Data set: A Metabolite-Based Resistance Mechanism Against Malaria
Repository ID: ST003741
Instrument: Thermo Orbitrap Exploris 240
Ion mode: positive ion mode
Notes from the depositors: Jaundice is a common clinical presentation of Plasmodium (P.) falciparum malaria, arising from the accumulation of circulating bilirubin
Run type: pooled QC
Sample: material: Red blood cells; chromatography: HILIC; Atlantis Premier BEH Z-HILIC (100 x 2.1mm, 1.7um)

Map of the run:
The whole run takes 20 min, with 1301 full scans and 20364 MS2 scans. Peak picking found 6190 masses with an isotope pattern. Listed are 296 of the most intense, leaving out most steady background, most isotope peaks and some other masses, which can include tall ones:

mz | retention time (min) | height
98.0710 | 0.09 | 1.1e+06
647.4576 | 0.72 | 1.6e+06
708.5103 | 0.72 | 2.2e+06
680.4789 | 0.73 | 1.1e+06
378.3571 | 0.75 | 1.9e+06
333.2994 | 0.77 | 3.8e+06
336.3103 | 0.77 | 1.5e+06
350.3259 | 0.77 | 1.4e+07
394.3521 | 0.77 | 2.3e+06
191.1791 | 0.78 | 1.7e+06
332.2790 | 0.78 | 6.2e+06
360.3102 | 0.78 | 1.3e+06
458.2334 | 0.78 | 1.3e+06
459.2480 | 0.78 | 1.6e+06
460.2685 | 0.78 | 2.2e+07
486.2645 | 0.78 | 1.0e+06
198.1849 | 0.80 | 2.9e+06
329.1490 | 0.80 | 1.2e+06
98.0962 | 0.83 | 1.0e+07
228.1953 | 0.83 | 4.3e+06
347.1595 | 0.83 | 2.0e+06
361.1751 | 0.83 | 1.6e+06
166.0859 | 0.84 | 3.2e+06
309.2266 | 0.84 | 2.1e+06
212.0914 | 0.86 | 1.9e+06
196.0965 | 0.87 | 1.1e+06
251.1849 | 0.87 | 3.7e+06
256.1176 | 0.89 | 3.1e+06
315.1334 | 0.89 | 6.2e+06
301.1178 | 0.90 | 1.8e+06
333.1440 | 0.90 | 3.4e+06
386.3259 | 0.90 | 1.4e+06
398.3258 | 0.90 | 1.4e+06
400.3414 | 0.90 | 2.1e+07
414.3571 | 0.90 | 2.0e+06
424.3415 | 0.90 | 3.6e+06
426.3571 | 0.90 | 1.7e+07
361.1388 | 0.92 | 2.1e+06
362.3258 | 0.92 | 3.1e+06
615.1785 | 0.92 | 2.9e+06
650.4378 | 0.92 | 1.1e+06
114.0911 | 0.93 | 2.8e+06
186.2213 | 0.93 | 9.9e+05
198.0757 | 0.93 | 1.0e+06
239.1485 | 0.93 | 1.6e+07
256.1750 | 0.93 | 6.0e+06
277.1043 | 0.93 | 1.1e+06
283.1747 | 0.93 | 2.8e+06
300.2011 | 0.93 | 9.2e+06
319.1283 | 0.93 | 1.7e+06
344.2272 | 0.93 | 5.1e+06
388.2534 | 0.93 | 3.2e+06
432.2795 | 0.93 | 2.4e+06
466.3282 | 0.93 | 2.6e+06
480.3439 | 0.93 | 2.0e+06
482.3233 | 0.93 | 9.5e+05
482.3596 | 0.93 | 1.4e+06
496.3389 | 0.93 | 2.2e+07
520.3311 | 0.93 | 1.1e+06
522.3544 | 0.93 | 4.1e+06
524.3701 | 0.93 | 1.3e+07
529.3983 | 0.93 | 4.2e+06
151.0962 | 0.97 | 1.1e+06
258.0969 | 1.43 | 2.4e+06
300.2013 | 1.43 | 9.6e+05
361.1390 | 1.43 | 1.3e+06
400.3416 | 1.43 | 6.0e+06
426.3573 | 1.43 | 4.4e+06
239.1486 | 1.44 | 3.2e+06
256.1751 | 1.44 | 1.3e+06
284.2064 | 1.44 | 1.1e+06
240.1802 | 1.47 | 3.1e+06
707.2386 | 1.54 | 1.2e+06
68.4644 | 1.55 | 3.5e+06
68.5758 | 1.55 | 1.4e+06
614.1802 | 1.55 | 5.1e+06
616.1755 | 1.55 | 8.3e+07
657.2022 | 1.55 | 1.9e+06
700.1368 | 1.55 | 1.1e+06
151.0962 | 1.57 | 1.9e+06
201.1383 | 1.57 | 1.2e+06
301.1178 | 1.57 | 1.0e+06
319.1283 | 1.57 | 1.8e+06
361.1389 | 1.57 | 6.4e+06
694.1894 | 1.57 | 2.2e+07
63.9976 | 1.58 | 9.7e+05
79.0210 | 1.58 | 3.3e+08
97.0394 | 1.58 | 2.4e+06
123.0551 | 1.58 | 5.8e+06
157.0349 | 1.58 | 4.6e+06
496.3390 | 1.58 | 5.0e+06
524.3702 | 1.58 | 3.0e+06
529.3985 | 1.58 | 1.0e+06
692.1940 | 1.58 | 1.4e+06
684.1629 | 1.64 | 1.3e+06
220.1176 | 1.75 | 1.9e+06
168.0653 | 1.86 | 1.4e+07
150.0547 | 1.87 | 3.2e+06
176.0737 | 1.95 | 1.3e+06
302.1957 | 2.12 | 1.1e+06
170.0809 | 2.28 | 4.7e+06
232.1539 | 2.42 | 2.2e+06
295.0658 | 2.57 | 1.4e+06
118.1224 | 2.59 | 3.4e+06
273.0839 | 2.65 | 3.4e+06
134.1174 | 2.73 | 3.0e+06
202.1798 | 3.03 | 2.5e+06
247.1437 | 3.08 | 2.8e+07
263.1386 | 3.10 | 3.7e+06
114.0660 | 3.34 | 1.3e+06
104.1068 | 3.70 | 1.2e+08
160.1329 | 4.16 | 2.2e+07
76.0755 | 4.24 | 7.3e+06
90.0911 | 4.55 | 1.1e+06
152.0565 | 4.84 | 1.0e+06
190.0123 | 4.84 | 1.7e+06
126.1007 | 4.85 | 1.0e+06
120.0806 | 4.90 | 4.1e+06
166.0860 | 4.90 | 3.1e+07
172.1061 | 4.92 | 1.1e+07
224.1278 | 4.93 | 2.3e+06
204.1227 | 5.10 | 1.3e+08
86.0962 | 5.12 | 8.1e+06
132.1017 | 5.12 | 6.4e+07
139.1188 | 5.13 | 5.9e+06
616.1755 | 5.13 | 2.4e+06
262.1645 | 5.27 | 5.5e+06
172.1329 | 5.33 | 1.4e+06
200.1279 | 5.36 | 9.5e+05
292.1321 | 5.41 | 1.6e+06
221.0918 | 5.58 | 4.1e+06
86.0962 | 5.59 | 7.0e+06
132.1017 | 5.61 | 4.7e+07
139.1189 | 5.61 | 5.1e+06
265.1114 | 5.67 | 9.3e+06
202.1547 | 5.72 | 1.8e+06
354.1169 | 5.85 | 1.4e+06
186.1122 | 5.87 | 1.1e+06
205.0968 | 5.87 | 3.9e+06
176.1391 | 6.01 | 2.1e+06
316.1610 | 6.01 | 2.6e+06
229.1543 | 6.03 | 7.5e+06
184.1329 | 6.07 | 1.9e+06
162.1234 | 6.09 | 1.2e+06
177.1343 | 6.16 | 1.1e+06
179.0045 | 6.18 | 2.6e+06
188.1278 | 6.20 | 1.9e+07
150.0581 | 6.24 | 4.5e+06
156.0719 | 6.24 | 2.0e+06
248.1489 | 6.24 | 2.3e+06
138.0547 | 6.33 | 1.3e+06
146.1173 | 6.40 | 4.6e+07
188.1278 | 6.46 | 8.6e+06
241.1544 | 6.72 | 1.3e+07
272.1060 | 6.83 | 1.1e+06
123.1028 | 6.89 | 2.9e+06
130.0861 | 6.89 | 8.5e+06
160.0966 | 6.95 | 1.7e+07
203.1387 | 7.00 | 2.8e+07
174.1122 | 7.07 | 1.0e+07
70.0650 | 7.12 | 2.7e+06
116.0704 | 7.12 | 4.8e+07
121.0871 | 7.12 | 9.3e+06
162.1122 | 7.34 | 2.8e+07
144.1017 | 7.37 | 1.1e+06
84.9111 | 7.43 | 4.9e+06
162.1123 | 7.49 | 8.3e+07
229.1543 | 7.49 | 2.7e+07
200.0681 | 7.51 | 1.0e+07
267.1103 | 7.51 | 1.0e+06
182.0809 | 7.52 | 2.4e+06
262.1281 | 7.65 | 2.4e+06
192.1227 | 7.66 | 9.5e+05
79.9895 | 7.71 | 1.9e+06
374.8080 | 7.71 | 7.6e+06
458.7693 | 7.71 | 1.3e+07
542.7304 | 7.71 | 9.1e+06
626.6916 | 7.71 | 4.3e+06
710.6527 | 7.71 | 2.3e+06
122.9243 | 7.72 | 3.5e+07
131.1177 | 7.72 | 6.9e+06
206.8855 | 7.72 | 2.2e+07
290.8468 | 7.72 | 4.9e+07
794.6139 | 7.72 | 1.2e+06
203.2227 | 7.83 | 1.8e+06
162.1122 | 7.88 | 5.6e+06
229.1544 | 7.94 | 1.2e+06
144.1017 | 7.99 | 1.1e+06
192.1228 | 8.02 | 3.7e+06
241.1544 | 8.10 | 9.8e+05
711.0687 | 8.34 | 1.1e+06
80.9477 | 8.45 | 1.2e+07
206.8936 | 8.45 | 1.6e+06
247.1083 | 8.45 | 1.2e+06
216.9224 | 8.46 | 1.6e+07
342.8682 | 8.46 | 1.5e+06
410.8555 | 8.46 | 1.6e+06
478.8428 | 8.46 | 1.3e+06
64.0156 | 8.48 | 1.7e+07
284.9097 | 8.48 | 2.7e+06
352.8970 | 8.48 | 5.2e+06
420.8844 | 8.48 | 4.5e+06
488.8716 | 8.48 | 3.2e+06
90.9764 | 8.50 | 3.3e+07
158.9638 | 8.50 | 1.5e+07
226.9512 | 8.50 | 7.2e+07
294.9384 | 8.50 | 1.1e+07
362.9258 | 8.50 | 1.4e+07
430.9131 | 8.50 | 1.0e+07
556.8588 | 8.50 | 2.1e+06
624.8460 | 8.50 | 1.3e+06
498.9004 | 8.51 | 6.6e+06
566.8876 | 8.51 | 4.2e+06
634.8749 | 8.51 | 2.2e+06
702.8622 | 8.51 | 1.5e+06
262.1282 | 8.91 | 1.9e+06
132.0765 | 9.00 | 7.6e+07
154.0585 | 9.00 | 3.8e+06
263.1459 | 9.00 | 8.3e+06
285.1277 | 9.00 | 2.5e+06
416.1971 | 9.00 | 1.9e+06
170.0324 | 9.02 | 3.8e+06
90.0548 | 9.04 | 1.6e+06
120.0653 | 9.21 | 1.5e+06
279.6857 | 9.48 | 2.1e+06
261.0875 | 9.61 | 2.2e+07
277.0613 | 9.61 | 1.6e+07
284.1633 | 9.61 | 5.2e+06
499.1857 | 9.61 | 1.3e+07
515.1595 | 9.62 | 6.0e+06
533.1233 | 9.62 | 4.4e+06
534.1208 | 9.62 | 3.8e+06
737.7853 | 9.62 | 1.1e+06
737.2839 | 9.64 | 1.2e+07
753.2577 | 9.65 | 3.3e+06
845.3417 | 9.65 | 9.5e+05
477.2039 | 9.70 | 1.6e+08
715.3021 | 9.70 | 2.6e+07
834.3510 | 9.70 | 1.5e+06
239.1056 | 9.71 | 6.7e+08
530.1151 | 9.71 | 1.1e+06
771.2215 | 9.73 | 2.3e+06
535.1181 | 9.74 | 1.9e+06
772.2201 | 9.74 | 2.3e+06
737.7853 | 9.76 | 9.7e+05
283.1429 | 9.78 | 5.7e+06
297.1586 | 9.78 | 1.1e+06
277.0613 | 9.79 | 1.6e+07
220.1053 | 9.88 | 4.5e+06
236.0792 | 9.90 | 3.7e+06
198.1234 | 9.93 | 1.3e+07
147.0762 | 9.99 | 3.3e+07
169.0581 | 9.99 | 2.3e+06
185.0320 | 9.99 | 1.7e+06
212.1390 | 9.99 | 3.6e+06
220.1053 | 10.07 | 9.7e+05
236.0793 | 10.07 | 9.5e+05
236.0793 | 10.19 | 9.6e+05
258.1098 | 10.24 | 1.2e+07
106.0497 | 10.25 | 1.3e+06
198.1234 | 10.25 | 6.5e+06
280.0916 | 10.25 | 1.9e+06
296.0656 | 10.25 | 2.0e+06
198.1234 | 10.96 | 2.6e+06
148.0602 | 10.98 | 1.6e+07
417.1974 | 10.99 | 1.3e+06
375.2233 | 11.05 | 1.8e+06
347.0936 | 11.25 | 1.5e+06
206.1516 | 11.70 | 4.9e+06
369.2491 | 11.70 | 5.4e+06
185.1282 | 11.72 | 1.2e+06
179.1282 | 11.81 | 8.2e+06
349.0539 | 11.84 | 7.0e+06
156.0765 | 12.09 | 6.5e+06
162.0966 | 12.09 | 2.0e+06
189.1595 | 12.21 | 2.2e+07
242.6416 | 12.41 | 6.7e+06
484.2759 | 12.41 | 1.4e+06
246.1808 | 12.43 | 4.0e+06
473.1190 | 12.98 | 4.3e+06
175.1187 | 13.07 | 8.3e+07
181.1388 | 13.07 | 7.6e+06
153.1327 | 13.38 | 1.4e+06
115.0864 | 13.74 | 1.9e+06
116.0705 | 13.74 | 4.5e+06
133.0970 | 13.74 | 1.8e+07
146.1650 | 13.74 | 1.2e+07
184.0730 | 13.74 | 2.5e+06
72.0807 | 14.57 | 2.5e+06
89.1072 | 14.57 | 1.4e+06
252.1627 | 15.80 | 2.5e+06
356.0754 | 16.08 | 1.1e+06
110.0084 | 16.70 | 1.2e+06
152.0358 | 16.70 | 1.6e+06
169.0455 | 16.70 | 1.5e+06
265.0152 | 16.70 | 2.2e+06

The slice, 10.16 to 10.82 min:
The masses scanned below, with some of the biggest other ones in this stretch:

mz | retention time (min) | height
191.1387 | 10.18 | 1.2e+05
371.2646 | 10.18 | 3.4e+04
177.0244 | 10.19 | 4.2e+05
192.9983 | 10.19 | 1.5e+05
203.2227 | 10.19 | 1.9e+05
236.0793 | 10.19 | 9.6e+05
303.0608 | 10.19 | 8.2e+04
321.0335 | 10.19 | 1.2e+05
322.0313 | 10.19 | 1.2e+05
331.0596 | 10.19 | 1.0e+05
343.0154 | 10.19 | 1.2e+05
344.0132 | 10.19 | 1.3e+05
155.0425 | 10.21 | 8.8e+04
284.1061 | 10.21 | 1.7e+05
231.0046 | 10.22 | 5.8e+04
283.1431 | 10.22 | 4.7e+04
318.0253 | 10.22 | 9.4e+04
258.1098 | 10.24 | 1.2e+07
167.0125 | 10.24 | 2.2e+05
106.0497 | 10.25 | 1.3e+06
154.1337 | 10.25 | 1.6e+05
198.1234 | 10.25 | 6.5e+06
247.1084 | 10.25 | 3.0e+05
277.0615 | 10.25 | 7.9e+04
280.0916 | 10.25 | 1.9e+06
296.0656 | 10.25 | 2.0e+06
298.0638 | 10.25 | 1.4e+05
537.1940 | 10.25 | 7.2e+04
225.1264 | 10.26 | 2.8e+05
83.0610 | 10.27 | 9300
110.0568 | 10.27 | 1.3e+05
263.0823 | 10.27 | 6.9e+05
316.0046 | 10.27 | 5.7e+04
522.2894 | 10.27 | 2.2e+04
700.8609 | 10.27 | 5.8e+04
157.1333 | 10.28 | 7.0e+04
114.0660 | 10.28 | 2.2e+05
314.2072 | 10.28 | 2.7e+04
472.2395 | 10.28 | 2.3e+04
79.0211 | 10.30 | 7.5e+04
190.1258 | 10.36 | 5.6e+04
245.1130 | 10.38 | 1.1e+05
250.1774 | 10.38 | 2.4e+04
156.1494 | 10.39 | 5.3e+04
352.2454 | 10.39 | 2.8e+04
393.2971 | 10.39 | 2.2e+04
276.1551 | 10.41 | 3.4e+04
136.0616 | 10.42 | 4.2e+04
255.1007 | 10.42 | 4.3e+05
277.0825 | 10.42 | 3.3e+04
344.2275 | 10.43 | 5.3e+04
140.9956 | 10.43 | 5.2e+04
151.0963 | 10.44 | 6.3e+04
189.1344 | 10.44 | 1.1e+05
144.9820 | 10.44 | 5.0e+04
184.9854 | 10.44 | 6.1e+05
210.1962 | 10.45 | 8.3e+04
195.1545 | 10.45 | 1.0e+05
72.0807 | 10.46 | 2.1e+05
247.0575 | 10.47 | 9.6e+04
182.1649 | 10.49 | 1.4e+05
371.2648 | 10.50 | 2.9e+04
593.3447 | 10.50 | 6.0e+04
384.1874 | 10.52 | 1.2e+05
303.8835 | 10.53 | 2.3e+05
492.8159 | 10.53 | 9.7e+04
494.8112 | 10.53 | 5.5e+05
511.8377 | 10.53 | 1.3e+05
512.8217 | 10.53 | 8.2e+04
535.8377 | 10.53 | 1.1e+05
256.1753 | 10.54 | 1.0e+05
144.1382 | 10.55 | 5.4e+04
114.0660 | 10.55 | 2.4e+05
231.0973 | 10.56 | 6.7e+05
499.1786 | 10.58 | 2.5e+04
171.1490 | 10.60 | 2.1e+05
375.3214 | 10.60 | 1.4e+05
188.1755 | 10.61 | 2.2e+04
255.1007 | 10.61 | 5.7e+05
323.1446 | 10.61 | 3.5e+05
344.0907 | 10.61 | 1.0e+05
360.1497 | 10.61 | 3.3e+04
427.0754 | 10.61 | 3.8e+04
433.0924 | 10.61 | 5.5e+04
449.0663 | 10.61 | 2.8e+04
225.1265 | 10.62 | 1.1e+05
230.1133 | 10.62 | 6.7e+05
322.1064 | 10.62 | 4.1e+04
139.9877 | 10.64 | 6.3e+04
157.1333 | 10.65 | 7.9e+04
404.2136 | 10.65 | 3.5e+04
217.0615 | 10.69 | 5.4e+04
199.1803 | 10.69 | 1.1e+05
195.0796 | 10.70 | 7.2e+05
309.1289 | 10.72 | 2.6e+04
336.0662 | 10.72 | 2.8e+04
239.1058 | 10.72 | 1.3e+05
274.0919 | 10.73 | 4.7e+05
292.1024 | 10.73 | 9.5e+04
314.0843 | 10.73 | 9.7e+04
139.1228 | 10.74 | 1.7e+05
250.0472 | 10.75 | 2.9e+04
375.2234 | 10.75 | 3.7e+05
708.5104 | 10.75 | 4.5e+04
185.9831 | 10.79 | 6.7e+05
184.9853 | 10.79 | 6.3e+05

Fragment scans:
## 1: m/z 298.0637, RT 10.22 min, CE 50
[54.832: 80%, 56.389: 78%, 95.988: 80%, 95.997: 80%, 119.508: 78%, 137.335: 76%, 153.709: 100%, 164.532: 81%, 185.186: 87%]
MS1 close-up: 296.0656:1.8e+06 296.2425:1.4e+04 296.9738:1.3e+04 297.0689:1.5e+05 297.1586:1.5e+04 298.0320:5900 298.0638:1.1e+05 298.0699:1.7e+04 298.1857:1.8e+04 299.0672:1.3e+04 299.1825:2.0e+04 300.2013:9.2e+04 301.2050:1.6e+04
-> Best ion formula, uncertain: C8H20KNO6P+. What was isolated is the M+2 isotope of that ion.

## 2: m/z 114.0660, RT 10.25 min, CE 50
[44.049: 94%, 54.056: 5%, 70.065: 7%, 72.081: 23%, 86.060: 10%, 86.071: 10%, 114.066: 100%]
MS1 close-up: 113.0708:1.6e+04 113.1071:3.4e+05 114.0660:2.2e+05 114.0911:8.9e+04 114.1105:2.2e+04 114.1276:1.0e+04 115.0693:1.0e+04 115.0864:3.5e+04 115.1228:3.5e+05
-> Likely Creatinine, CN1CC(=O)NC1=N (C4H7N3O, [M+H]+). Class: Carboxylic acids and derivatives.
Annotated peaks: m/z 44.049 C2H6N+ (C2H2N2O lost); m/z 86.071 C3H8N3+ (CO lost); m/z 114.066 C4H8N3O+ (precursor)
Possible structures for C4H7N3O [M+H]+ (probability): Creatinine, CN1CC(=O)NC1=N (0.87); something else (0.13)

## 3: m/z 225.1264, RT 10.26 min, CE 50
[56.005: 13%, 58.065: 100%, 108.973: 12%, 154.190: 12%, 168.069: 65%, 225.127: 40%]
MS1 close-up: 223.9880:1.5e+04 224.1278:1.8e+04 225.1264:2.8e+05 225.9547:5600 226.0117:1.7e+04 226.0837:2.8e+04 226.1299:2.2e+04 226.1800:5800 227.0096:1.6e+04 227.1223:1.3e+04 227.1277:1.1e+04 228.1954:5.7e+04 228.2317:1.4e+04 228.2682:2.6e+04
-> Likely formula C8H20N2O3S ([M+H]+, ion C8H21N2O3S+).
Annotated peaks: m/z 58.065 C3H8N+; m/z 168.069 C5H14NO3S+ (C3H7N lost); m/z 225.127 C8H21N2O3S+ (precursor)

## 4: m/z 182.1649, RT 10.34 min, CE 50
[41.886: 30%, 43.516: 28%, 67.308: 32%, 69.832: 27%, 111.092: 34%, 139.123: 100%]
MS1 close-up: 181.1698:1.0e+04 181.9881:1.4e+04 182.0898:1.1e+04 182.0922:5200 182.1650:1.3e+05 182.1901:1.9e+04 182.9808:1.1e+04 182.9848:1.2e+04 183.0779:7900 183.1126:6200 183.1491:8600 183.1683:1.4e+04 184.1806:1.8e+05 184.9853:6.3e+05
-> The ion is C10H20N3+.
Annotated peaks: m/z 111.092 C6H11N2+ (C4H9N lost); m/z 139.123 C8H15N2+ (C2H5N lost)

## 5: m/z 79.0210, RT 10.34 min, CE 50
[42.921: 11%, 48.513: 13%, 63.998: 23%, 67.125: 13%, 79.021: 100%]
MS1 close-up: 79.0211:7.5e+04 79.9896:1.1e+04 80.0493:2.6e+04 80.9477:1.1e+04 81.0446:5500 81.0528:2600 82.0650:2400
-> The ion is C2H7OS+. A better scan would help confirm this.

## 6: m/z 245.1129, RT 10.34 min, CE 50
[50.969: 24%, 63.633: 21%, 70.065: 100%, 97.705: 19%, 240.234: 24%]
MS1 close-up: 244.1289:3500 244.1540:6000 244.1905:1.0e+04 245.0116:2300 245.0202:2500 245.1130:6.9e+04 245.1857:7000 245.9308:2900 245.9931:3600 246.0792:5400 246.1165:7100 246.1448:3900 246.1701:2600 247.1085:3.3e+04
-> Best ion formula, uncertain: C10H17N2O5+.
Annotated peaks: m/z 70.065 C4H8N+
Possible structures for C10H16N2O5 [M+H]+ (probability): Prolylglutamic acid, O=C(O)CCC(NC(=O)C1CCCN1)C(=O)O (0.28); something else (0.72)

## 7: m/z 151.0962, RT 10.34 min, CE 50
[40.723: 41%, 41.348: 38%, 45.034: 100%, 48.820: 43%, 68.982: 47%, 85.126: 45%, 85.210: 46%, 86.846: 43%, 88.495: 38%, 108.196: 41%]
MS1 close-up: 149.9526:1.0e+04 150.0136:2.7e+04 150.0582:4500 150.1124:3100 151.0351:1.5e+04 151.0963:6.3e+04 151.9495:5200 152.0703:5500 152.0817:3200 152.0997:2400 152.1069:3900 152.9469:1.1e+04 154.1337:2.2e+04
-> The ion is C6H15O4+. Some main peaks are unassigned, so the spectrum may be mixed.

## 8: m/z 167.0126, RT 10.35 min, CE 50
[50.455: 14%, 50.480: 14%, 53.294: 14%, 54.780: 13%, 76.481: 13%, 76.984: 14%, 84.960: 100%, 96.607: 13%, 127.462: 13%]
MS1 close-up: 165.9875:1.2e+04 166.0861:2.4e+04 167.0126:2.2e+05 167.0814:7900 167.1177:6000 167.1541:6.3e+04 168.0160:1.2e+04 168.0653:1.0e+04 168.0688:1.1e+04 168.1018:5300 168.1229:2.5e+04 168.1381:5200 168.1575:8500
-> Likely inorganic or metal-containing ion. A better scan would help confirm this.

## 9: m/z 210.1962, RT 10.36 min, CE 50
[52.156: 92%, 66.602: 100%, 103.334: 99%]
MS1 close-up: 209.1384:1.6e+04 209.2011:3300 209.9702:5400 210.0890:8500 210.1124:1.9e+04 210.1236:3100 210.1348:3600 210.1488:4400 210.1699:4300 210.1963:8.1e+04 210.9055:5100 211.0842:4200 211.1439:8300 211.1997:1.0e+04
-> The ion is C12H24N3+. A better scan would help confirm this. Some main peaks are unassigned, so the spectrum may be mixed.

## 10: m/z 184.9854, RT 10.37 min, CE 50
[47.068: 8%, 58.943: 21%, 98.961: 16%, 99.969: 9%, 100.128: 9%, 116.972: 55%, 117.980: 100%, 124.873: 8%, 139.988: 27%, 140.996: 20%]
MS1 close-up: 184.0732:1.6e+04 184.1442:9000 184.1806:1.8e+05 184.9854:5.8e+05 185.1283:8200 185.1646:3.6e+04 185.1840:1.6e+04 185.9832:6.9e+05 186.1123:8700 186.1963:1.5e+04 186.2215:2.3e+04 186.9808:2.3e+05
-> Likely inorganic or metal-containing ion.

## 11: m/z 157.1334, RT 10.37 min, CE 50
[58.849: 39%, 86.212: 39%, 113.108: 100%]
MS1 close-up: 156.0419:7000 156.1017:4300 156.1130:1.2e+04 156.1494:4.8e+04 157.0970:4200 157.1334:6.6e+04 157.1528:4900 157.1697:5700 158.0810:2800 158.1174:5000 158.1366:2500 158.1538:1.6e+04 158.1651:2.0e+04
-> Likely formula C8H16N2O ([M+H]+, ion C8H17N2O+). A better scan would help confirm this.
Annotated peaks: m/z 113.108 C6H13N2+ (C2H4O lost)

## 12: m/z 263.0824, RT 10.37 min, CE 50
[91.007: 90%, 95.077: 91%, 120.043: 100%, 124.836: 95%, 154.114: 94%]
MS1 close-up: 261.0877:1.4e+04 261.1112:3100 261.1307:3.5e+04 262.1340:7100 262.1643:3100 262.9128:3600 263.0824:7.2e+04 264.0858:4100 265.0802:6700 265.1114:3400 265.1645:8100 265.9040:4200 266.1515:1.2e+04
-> Best ion formula, uncertain: C8H20KN2O3S+. This ion alone may not settle the call.

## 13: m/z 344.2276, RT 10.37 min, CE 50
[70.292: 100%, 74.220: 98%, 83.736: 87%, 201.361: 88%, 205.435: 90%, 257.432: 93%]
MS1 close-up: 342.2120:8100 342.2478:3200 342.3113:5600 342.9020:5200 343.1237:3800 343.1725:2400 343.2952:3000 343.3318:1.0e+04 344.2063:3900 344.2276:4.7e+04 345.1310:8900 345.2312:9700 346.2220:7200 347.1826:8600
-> Best ion formula, uncertain: C14H34NO8+. A better scan would help confirm this. Some main peaks are unassigned, so the spectrum may be mixed.

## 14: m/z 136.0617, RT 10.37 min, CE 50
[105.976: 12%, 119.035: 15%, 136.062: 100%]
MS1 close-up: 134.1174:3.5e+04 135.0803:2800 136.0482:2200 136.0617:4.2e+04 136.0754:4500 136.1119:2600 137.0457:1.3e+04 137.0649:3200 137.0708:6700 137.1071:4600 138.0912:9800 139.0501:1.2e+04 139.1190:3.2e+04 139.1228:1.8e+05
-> The ion is C5H6N5+. A better scan would help confirm this.
Annotated peaks: m/z 119.035 C5H3N4+ (NH3 lost); m/z 136.062 C5H6N5+ (precursor)

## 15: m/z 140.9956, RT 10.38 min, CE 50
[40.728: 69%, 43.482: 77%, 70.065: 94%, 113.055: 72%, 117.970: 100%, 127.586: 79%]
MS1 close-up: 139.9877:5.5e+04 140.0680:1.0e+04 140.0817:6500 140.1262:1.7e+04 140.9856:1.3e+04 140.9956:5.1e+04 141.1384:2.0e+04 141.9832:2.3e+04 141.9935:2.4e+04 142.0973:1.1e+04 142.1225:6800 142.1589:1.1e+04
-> Likely inorganic or metal-containing ion. A better scan would help confirm this.

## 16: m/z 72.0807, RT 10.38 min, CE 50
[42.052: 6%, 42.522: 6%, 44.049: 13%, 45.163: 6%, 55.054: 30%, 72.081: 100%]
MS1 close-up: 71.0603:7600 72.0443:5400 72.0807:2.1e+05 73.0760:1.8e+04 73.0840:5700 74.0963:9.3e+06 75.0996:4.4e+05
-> Likely formula C4H9N ([M+H]+, ion C4H10N+).
Annotated peaks: m/z 44.049 C2H6N+ (C2H4 lost); m/z 55.054 C4H7+ (NH3 lost); m/z 72.081 C4H10N+ (precursor)
Possible structures (probability): Pyrrolidine, C1CCNC1 as [M+H]+ (0.22); 1-aminobutan-2-ol, CCC(O)CN as [M+H-H2O]+ (0.03); something else (0.75)

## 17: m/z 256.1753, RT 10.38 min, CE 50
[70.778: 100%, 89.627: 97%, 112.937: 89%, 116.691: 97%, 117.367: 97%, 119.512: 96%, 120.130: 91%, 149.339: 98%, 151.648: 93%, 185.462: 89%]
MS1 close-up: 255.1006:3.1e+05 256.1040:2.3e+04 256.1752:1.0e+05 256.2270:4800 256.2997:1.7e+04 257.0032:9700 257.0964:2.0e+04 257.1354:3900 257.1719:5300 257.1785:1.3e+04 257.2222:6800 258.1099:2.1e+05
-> The ion is C10H26NO6+. This ion alone may not settle the call. Some main peaks are unassigned, so the spectrum may be mixed.

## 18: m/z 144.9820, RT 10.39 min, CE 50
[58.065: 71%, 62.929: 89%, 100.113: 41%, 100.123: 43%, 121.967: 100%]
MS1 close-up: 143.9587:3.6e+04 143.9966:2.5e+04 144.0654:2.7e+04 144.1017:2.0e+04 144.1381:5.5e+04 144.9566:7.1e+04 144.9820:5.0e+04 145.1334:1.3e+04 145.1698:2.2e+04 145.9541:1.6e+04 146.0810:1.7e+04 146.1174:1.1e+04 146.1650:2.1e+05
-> Likely inorganic or metal-containing ion. A better scan would help confirm this. The spectrum may be mixed.

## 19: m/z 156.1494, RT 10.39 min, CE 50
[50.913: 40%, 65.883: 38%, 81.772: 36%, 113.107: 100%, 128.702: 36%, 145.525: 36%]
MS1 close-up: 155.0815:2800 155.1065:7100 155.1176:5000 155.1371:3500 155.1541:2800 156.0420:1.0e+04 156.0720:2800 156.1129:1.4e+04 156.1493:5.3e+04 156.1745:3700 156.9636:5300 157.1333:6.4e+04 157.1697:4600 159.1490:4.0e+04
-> Likely formula C8H17N3 ([M+H]+, ion C8H18N3+). Some main peaks are unassigned, so the spectrum may be mixed.

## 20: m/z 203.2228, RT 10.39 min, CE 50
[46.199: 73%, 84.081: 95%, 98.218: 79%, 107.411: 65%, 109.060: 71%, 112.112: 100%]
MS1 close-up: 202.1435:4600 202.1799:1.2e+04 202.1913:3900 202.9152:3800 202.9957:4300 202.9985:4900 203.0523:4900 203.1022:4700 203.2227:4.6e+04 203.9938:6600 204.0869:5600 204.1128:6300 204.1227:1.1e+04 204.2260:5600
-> Best ion formula, uncertain: C10H27N4+. Some main peaks are unassigned, so the spectrum may be mixed.

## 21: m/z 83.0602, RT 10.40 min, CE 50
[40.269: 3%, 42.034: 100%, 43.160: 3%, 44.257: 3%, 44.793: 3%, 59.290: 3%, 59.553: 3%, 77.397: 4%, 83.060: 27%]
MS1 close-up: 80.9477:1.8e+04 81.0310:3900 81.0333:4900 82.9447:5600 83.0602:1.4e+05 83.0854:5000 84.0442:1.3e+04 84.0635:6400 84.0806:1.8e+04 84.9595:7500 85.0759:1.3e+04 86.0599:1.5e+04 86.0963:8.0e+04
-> The ion is C4H7N2+. A better scan would help confirm this.
Annotated peaks: m/z 42.034 C2H4N+ (C2H3N lost); m/z 83.060 C4H7N2+ (precursor)

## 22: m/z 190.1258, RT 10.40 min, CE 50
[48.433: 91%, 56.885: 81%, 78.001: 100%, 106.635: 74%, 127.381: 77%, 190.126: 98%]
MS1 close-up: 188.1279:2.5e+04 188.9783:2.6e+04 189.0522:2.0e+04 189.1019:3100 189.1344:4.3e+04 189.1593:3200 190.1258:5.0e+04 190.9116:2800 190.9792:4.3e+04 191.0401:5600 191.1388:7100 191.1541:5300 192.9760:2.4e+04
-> The ion is C9H20NOS+. A better scan would help confirm this. Some main peaks are unassigned, so the spectrum may be mixed.

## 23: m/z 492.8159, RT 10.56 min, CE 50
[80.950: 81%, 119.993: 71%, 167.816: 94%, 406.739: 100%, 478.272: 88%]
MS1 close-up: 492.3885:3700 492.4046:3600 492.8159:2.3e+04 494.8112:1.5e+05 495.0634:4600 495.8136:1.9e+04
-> Likely inorganic or metal-containing ion.

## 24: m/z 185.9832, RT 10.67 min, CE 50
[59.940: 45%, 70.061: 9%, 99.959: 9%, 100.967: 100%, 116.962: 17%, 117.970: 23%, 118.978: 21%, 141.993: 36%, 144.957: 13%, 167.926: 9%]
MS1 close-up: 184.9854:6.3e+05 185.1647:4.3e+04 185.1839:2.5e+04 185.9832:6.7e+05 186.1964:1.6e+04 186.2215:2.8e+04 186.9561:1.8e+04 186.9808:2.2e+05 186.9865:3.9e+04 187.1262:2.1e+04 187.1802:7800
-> Likely inorganic or metal-containing ion.

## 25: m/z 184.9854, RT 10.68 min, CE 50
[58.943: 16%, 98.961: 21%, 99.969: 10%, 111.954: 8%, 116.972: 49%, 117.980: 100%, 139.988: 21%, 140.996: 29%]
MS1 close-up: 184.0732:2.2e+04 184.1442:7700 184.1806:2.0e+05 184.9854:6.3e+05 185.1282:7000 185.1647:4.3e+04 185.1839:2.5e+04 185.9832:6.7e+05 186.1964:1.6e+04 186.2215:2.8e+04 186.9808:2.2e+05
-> Likely inorganic or metal-containing ion.

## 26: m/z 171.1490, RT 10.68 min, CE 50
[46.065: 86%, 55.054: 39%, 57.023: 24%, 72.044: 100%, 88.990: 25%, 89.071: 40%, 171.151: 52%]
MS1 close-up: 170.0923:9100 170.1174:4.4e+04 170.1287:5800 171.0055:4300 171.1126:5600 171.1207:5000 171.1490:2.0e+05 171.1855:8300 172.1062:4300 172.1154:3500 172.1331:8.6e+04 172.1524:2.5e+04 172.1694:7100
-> Likely 3-Cyclohexyl-1,1-dimethylurea, CN(C)C(=O)NC1CCCCC1 (C9H18N2O, [M+H]+). Class: Organic carbonic acids and derivatives.
Annotated peaks: m/z 46.065 C2H8N+; m/z 55.054 C4H7+; m/z 72.044 C3H6NO+ (C6H13N lost); m/z 89.071 C3H9N2O+ (C6H10 lost); m/z 171.151 C9H19N2O+ (precursor)
Possible structures for C9H18N2O [M+H]+ (probability): 3-Cyclohexyl-1,1-dimethylurea, CN(C)C(=O)NC1CCCCC1 (0.90); something else (0.10)

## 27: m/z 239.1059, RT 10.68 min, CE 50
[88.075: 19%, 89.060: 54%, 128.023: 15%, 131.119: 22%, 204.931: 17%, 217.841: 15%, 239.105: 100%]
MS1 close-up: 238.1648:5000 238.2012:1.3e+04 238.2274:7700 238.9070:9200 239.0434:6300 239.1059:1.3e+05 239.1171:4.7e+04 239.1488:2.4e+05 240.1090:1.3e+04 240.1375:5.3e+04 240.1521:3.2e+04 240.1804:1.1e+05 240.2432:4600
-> Likely 4-(2-Hydroxyethyl)-1-piperazineethanesulfonic acid, O=S(=O)(O)CCN1CCN(CCO)CC1 (C8H18N2O4S, [M+H]+). A better scan would help confirm this. The spectrum may be mixed.
Annotated peaks: m/z 88.075 C4H10NO+; m/z 89.060 C4H9O2+; m/z 239.105 C8H19N2O4S+ (precursor)
Possible structures for C8H18N2O4S [M+H]+ (probability): 4-(2-Hydroxyethyl)-1-piperazineethanesulfonic acid, O=S(=O)(O)CCN1CCN(CCO)CC1 (0.90); something else (0.10)

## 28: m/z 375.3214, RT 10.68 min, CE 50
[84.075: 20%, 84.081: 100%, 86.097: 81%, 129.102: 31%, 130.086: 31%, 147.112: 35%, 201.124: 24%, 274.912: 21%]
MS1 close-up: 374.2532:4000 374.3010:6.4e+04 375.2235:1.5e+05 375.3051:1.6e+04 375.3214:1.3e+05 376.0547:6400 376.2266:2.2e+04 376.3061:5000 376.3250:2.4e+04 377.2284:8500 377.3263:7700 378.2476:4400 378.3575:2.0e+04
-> Best ion formula, uncertain: C20H43N2O4+. A better scan would help confirm this. The spectrum may be mixed.
Annotated peaks: m/z 84.081 C5H10N+; m/z 86.097 C5H12N+; m/z 129.102 C6H13N2O+; m/z 130.086 C6H12NO2+; m/z 147.112 C6H15N2O2+; m/z 201.124 C9H17N2O3+

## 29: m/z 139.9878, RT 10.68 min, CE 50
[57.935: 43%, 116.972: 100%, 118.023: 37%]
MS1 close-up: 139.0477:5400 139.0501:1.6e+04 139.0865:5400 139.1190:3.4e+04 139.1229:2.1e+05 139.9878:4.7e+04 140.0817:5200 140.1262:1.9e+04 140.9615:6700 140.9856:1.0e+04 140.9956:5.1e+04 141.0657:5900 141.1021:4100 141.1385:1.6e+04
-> Likely inorganic or metal-containing ion. A better scan would help confirm this.

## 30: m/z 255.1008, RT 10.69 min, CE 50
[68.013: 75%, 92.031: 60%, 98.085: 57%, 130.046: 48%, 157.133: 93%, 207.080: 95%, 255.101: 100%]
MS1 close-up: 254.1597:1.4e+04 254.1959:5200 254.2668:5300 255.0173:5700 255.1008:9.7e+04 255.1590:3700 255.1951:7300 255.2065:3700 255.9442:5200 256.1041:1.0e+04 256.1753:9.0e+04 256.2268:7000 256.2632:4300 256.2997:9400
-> Best ion formula, uncertain: C8H19N2O5S+. A better scan would help confirm this.
Annotated peaks: m/z 68.013 C3H2NO+; m/z 157.133 C8H17N2O+ (H2O4S lost); m/z 207.080 C7H15N2O3S+ (CH4O2 lost); m/z 255.101 C8H19N2O5S+ (precursor)

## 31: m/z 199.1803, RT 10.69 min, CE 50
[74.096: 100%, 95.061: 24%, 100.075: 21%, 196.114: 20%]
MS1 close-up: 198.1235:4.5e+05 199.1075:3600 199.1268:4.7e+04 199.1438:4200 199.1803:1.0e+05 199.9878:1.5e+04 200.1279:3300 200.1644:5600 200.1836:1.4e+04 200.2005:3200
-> Best ion formula, uncertain: C11H23N2O+. Class: Organic carbonic acids and derivatives.
Annotated peaks: m/z 74.096 C4H12N+; m/z 95.061 C5H7N2+; m/z 100.075 C5H10NO+ (C6H13N lost)
Possible structures for C11H22N2O [M+H]+ (probability): 3-cyclohexyl-1,1-diethylurea, CCN(CC)C(=O)NC1CCCCC1 (0.37); something else (0.63)

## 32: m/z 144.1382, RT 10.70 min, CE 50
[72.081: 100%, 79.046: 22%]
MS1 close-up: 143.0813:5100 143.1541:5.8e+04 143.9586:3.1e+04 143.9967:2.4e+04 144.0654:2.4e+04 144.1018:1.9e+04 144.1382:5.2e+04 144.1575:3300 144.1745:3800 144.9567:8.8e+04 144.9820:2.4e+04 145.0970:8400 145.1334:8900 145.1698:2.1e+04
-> Likely formula C8H17NO ([M+H]+, ion C8H18NO+). A better scan would help confirm this. The spectrum may be mixed.
Annotated peaks: m/z 72.081 C4H10N+ (C4H8O lost)

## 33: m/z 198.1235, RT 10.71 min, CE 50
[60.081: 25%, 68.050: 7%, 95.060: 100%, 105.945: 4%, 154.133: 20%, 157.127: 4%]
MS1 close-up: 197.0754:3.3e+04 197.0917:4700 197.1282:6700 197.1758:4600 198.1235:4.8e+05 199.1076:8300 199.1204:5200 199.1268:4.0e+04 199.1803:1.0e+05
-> Likely Hercynine, C[N+](C)(C)C(Cc1cnc[nH]1)C(=O)[O-] (C9H15N3O2, [M+H]+). Class: Carboxylic acids and derivatives.
Annotated peaks: m/z 60.081 C3H10N+ protonated trimethylamine; m/z 68.050 C4H6N+; m/z 95.060 C5H7N2+; m/z 154.133 C8H16N3+ (CO2 lost)
Possible structures for C9H15N3O2 [M+H]+ (probability): Hercynine, C[N+](C)(C)C(Cc1cnc[nH]1)C(=O)[O-] (0.71); something else (0.29)

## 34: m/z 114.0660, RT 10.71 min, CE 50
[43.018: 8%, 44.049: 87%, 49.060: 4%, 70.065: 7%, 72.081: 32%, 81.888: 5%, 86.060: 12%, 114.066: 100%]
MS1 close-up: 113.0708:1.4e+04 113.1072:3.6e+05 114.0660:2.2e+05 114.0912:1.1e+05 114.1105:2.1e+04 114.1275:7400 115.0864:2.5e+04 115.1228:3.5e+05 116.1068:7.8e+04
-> Likely Creatinine, CN1CC(=O)NC1=N (C4H7N3O, [M+H]+). Class: Carboxylic acids and derivatives.
Annotated peaks: m/z 43.018 C2H3O+ (C2H5N3 lost); m/z 44.049 C2H6N+ (C2H2N2O lost); m/z 114.066 C4H8N3O+ (precursor)
Possible structures for C4H7N3O [M+H]+ (probability): Creatinine, CN1CC(=O)NC1=N (0.86); something else (0.14)

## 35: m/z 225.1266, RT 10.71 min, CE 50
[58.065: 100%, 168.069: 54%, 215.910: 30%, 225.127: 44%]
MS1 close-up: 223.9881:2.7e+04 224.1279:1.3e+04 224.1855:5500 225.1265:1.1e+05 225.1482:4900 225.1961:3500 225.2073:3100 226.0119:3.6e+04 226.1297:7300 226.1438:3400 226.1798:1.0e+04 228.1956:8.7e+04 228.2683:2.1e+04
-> Best ion formula, uncertain: C8H21N2O3S+.
Annotated peaks: m/z 58.065 C3H8N+; m/z 168.069 C5H14NO3S+ (C3H7N lost); m/z 225.127 C8H21N2O3S+ (precursor)

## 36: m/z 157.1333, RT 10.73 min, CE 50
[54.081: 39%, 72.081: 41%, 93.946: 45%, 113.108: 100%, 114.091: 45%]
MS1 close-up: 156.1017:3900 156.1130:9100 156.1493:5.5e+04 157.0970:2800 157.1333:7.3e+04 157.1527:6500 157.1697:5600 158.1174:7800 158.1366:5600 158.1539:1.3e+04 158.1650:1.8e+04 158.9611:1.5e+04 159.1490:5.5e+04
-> Likely formula C8H16N2O ([M+H]+, ion C8H17N2O+).
Annotated peaks: m/z 72.081 C4H10N+ (C4H7NO lost); m/z 113.108 C6H13N2+ (C2H4O lost); m/z 114.091 C6H12NO+ (C2H5N lost)
Possible structures for C8H16N2O [M+H]+ (probability): 1-(4-ethylpiperazin-1-yl)ethanone, CCN1CCN(C(C)=O)CC1 (0.10); 3-[methyl(pyrrolidin-1-yl)amino]propanal, CN(CCC=O)N1CCCC1 (0.04); something else (0.86)

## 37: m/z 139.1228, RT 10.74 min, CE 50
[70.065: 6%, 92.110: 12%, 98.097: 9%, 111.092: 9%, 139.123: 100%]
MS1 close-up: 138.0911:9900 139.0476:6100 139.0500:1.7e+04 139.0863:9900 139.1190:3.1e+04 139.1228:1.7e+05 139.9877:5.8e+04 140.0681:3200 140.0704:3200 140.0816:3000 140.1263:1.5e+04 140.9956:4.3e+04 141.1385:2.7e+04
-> The ion is C8H15N2+.
Annotated peaks: m/z 70.065 C4H8N+ (C4H7N lost); m/z 98.097 C6H12N+ (C2H3N lost); m/z 111.092 C6H11N2+ (C2H4 lost); m/z 139.123 C8H15N2+ (precursor)

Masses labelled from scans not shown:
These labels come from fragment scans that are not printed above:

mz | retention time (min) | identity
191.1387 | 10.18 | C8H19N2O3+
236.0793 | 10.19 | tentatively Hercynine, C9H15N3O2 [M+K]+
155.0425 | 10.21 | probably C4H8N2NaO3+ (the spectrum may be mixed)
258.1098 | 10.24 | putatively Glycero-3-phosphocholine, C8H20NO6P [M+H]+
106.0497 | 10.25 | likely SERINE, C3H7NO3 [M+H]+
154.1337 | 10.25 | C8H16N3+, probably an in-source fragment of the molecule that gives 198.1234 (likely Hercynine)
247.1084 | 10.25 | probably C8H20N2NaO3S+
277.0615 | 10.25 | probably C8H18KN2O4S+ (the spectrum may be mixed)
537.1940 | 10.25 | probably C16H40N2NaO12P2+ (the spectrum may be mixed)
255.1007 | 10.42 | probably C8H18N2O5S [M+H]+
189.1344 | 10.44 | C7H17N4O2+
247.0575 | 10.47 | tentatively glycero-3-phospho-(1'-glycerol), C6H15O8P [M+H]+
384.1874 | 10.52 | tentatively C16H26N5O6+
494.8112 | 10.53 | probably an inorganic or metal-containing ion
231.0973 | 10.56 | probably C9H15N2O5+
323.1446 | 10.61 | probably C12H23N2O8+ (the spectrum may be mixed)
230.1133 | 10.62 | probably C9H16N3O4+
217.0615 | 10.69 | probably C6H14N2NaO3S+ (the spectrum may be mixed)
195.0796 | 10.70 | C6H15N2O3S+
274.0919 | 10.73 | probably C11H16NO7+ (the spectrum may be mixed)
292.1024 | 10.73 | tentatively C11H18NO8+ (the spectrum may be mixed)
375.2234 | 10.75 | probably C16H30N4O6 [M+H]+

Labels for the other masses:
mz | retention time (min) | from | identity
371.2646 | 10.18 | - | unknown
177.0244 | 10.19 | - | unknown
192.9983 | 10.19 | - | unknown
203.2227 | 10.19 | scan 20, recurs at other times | tentatively C10H27N4+ (the spectrum may be mixed) (perhaps background, or a peak's tail)
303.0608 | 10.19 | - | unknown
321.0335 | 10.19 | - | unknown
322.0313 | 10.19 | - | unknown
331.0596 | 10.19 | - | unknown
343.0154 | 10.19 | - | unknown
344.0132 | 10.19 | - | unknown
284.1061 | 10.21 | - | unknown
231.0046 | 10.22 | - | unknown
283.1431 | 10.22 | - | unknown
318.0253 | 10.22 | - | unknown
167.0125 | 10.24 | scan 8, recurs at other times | probably an inorganic or metal-containing ion (perhaps background, or a peak's tail)
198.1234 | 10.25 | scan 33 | likely Hercynine, C9H15N3O2 [M+H]+
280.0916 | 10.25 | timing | probably [M+Na]+ of the molecule that gives 258.1098 (putatively Glycero-3-phosphocholine)
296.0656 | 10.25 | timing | probably [M+K]+ of the molecule that gives 258.1098 (putatively Glycero-3-phosphocholine)
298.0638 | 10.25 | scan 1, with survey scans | probably an isotope peak of 296.0656
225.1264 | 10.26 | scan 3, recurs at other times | probably C8H20N2O3S [M+H]+ (perhaps background, or a peak's tail)
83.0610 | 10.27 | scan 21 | probably C4H7N2+
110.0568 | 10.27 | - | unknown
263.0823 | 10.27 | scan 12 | tentatively C8H20KN2O3S+
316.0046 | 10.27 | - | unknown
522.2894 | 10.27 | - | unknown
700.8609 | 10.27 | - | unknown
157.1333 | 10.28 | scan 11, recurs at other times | probably C8H16N2O [M+H]+ (perhaps background, or a peak's tail)
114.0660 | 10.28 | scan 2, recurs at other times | likely Creatinine, C4H7N3O [M+H]+ (perhaps background, or a peak's tail)
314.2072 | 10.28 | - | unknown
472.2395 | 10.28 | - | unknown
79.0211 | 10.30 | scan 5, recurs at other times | probably C2H7OS+ (perhaps background, or a peak's tail)
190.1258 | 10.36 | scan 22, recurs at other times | probably C9H20NOS+ (the spectrum may be mixed) (perhaps background, or a peak's tail)
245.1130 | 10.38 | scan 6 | tentatively C10H17N2O5+
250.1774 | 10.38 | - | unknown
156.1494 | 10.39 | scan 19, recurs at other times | probably C8H17N3 [M+H]+ (the spectrum may be mixed) (perhaps background, or a peak's tail)
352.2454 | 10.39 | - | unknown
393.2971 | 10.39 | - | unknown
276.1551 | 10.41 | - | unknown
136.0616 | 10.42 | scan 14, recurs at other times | probably C5H6N5+ (perhaps background, or a peak's tail)
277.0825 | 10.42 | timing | probably [M+Na]+ of the molecule that gives 255.1007 (C8H18N2O5S)
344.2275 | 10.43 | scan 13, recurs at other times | tentatively C14H34NO8+ (the spectrum may be mixed) (perhaps background, or a peak's tail)
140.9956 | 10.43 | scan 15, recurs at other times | probably an inorganic or metal-containing ion (perhaps background, or a peak's tail)
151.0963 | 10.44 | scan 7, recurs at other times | probably C6H15O4+ (the spectrum may be mixed) (perhaps background, or a peak's tail)
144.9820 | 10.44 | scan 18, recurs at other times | probably an inorganic or metal-containing ion (perhaps background, or a peak's tail)
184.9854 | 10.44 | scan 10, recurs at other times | probably an inorganic or metal-containing ion (perhaps background, or a peak's tail)
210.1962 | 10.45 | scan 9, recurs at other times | probably C12H24N3+ (the spectrum may be mixed) (perhaps background, or a peak's tail)
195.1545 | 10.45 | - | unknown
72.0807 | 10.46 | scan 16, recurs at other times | probably C4H9N [M+H]+ (perhaps background, or a peak's tail)
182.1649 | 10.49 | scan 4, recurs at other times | C10H20N3+ (perhaps background, or a peak's tail)
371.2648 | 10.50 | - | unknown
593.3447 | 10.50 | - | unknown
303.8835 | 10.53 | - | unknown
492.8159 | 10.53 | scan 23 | probably an inorganic or metal-containing ion
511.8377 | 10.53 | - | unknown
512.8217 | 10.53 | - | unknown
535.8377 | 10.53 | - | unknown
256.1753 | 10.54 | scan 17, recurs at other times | probably C10H26NO6+ (the spectrum may be mixed) (perhaps background, or a peak's tail)
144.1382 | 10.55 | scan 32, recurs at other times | probably C8H17NO [M+H]+ (the spectrum may be mixed) (perhaps background, or a peak's tail)
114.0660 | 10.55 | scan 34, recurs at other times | likely Creatinine, C4H7N3O [M+H]+ (perhaps background, or a peak's tail)
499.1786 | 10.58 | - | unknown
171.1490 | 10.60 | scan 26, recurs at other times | likely 3-Cyclohexyl-1,1-dimethylurea, C9H18N2O [M+H]+ (perhaps background, or a peak's tail)
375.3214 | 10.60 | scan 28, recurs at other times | tentatively C20H43N2O4+ (the spectrum may be mixed) (perhaps background, or a peak's tail)
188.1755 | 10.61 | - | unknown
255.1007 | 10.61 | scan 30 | tentatively C8H19N2O5S+
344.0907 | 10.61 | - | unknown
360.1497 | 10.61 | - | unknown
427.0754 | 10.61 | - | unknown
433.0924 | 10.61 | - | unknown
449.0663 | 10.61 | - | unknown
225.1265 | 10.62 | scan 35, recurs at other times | tentatively C8H21N2O3S+ (perhaps background, or a peak's tail)
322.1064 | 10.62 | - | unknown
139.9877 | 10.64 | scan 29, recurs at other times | probably an inorganic or metal-containing ion (perhaps background, or a peak's tail)
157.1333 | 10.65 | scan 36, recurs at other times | probably C8H16N2O [M+H]+ (perhaps background, or a peak's tail)
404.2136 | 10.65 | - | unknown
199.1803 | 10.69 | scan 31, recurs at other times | tentatively C11H23N2O+ (perhaps background, or a peak's tail)
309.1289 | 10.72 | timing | probably [M+NH4]+ of the molecule that gives 292.1024 (tentatively C11H17NO8)
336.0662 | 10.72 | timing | probably [M+2Na-H]+ of the molecule that gives 292.1024 (tentatively C11H17NO8)
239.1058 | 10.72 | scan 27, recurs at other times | likely 4-(2-Hydroxyethyl)-1-piperazineethanesulfonic acid, C8H18N2O4S [M+H]+ (the spectrum may be mixed), usually a lab contaminant (perhaps background, or a peak's tail)
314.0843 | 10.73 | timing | probably [M+Na]+ of the molecule that gives 292.1024 (tentatively C11H17NO8)
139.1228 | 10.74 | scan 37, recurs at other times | C8H15N2+ (perhaps background, or a peak's tail)
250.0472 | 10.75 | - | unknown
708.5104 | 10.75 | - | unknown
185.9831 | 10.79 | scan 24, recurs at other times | probably an inorganic or metal-containing ion (perhaps background, or a peak's tail)
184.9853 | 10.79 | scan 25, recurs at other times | probably an inorganic or metal-containing ion (perhaps background, or a peak's tail)

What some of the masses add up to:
- At 10.24 min, 3 masses probably come from one molecule, putatively Glycero-3-phosphocholine (C8H20NO6P): 258.1098 [M+H]+, 280.0916 [M+Na]+ and 296.0656 [M+K]+.
- At 10.25 min, 2 masses probably come from one molecule, likely Hercynine (C9H15N3O2): 198.1234 [M+H]+ and 154.1337 fragment.
- At 10.42 min, 2 masses probably come from one molecule, C8H18N2O5S: 255.1007 [M+H]+ and 277.0825 [M+Na]+.
- At 10.73 min, 4 masses probably come from one molecule, C11H17NO8: 292.1024 [M+H]+, 314.0843 [M+Na]+, 309.1289 [M+NH4]+ and 336.0662 [M+2Na-H]+.